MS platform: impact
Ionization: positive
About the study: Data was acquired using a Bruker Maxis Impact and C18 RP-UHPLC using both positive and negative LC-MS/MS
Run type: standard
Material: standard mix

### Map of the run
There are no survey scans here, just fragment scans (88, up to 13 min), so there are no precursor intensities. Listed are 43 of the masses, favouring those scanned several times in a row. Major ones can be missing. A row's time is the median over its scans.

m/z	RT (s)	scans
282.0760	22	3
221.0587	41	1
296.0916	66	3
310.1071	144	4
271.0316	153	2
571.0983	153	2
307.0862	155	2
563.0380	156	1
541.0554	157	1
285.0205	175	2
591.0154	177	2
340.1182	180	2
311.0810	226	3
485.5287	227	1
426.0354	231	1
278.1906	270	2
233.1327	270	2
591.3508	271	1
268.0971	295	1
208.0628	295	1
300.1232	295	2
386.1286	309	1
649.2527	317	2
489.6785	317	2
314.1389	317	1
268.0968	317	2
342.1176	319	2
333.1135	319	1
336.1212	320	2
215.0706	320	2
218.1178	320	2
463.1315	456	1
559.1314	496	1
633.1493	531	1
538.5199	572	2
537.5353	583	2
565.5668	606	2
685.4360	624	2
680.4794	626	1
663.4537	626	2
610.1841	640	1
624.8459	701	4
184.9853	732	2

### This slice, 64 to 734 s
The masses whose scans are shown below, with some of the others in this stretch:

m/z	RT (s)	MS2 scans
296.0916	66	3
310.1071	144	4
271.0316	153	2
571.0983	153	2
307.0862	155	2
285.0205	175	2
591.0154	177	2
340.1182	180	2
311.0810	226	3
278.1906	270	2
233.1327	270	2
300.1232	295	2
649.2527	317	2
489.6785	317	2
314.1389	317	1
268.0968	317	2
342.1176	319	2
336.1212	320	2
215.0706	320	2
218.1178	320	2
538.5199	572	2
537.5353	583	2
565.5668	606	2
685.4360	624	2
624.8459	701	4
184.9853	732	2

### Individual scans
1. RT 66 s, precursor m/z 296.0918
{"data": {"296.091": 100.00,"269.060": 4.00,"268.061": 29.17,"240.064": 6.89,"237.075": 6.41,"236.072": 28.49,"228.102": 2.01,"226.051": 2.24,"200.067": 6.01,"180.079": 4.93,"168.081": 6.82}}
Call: Tentative composition C17H14NO4+. (p = 0.70).
Peak assignments: 168.081 C12H10N+; 180.079 C13H10N+; 226.051 C13H8NO3+ (loss of C4H6O); 236.072 C15H10NO2+ (loss of C2H4O2); 240.064 C14H10NO3+ (loss of C3H4O); 268.061 C15H10NO4+ (loss of C2H4); 296.091 C17H14NO4+ (precursor)

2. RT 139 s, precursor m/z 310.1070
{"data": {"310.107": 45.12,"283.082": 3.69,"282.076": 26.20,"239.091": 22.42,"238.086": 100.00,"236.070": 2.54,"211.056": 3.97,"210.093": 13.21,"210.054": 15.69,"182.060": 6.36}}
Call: Tentative composition C18H16NO4+. (p = 0.58).
Peak assignments: 182.060 C12H8NO+; 210.054 C13H8NO2+; 210.093 C14H12NO+; 238.086 C15H12NO2+ (loss of C3H4O2); 282.076 C16H12NO4+ (loss of C2H4); 310.107 C18H16NO4+ (precursor)

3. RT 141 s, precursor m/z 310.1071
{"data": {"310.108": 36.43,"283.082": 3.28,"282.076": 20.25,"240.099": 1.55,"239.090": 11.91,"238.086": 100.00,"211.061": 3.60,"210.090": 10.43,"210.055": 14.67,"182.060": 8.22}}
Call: Tentative composition C18H16NO4+. (p = 0.58).
Peak assignments: 182.060 C12H8NO+; 210.055 C13H8NO2+; 210.090 C14H12NO+; 238.086 C15H12NO2+ (loss of C3H4O2); 282.076 C16H12NO4+ (loss of C2H4); 310.108 C18H16NO4+ (precursor)

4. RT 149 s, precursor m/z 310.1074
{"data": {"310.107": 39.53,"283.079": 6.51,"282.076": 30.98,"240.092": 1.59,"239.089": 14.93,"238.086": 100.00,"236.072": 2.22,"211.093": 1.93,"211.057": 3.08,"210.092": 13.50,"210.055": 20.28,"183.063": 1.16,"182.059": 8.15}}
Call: Tentative composition C18H16NO4+. (p = 0.58).
Peak assignments: 182.059 C12H8NO+; 210.055 C13H8NO2+; 210.092 C14H12NO+; 238.086 C15H12NO2+ (loss of C3H4O2); 282.076 C16H12NO4+ (loss of C2H4); 310.107 C18H16NO4+ (precursor)

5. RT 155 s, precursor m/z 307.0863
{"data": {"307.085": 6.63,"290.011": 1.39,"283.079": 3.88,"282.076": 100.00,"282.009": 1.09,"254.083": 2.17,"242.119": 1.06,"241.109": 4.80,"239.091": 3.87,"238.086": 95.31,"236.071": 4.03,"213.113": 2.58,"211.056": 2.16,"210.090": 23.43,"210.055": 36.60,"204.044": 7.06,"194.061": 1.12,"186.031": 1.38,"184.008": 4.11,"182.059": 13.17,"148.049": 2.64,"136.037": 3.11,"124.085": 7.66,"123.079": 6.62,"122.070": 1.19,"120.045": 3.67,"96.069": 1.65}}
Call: Reads as metal adduct ion. (p = 0.63)

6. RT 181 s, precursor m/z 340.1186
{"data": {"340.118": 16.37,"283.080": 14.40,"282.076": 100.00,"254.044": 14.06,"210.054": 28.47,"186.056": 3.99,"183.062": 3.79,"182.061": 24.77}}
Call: Tentative composition C19H18NO5+. (p = 0.73).
Peak assignments: 182.061 C12H8NO+; 210.054 C13H8NO2+; 254.044 C14H8NO4+ (loss of C5H10O); 282.076 C16H12NO4+ (loss of C3H6O); 340.118 C19H18NO5+ (precursor)

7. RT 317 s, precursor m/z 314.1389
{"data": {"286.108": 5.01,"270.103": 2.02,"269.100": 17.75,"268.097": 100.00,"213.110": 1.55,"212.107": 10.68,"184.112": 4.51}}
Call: Likely Coumarin 314, CCOC(=O)c1cc2cc3c4c(c2oc1=O)CCCN4CCC3 (C18H19NO4, [M+H]+). (p = 0.89). Likely class: Coumarins and derivatives.
Peak assignments: 184.112 C13H14N+; 212.107 C14H14NO+; 268.097 C16H14NO3+ (loss of C2H6O); 286.108 C16H16NO4+ (loss of C2H4)
Structure candidates for C18H19NO4 [M+H]+, most likely first: 0.89 Coumarin 314, CCOC(=O)c1cc2cc3c4c(c2oc1=O)CCCN4CCC3; 0.11 none of these

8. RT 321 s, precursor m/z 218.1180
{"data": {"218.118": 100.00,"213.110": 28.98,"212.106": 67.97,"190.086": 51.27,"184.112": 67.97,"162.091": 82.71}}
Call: Ion formula C13H16NO2+; adduct and structure open. This scan alone may not settle the call.

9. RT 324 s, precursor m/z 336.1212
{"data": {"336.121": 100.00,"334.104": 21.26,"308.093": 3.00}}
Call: Elutes with scan 7, and the two masses fit one molecule, C18H19NO4, as [M+H]+ there and [M+Na]+ here. The ion is then C18H19NNaO4+.

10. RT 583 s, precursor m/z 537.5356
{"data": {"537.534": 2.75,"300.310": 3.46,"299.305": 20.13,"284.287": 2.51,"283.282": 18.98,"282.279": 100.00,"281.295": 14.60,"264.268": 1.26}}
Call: Tentatively N-[2-(hexadecanoylamino)ethyl]hexadecanamide, CCCCCCCCCCCCCCCC(=O)NCCNC(=O)CCCCCCCCCCCCCCC or a related isomer (C34H68N2O2, [M+H]+). (p = 0.68). Likely class: Fatty Acyls.
Peak assignments: 281.295 C18H37N2+; 282.279 C18H36NO+; 299.305 C18H39N2O+; 537.534 C34H69N2O2+ (precursor)

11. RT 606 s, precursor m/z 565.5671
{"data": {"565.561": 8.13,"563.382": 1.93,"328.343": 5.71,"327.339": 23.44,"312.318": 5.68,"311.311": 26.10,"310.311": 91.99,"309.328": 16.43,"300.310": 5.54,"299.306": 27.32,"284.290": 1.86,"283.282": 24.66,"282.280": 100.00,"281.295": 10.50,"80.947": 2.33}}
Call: [M+H]+ of C36H72N2O2; probably N-[2-(hexadecanoylamino)ethyl]octadecanamide, CCCCCCCCCCCCCCCCCC(=O)NCCNC(=O)CCCCCCCCCCCCCCC or a near isomer. (p = 0.73).
Peak assignments: 281.295 C18H37N2+; 282.280 C18H36NO+; 299.306 C18H39N2O+; 309.328 C20H41N2+; 310.311 C20H40NO+; 327.339 C20H43N2O+; 565.561 C36H73N2O2+ (precursor)

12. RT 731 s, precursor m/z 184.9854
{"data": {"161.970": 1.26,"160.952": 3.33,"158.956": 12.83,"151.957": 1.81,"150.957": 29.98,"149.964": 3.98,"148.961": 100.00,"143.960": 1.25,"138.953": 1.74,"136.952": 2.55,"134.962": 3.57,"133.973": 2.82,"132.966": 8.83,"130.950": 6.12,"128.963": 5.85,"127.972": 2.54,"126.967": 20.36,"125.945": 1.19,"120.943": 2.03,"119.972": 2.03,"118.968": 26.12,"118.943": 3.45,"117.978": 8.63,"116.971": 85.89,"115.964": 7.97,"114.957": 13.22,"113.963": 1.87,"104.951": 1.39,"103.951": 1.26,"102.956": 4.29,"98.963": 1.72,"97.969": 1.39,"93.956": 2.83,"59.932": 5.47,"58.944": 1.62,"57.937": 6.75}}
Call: Reads as inorganic or metal-containing ion. (p = 0.80)

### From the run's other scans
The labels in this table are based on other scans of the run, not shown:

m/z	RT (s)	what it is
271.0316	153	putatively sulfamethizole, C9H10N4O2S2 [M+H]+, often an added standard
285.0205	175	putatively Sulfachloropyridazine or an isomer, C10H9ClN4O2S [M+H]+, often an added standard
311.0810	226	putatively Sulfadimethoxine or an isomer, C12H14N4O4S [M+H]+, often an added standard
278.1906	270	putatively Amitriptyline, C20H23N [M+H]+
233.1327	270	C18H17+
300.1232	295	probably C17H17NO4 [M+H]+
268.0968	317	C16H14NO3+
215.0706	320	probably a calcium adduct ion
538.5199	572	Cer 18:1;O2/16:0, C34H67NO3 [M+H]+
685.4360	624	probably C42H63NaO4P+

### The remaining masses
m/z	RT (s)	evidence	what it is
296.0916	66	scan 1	tentatively C17H14NO4+
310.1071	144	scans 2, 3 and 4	tentatively C18H16NO4+
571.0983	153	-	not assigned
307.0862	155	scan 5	probably a metal adduct ion
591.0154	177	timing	probably [2M+Na]+ of the molecule that gives 285.0205 (putatively Sulfachloropyridazine or an isomer), often an added standard
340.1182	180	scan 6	tentatively C19H18NO5+
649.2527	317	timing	probably [2M+Na]+ of the molecule that gives 314.1389 (likely Coumarin 314), usually a lab contaminant
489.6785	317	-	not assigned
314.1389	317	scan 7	likely Coumarin 314, C18H19NO4 [M+H]+, usually a lab contaminant
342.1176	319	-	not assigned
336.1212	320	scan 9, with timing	probably [M+Na]+ of the molecule that gives 314.1389 (likely Coumarin 314), usually a lab contaminant
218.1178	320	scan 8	probably C13H16NO2+
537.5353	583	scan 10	tentatively N-[2-(hexadecanoylamino)ethyl]hexadecanamide or an isomer, C34H68N2O2 [M+H]+, usually a lab contaminant
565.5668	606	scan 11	likely N-[2-(hexadecanoylamino)ethyl]octadecanamide or an isomer, C36H72N2O2 [M+H]+, usually a lab contaminant
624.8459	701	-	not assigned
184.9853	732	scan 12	probably an inorganic or metal-containing ion

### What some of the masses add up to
- At 175 s, 2 masses probably come from one molecule, putatively Sulfachloropyridazine or an isomer (C10H9ClN4O2S), often an added standard: 285.0205 [M+H]+ and 591.0154 [2M+Na]+.
- At 317 s, 3 masses probably come from one molecule, likely Coumarin 314 (C18H19NO4), usually a lab contaminant: 314.1389 [M+H]+, 336.1212 [M+Na]+ and 649.2527 [2M+Na]+.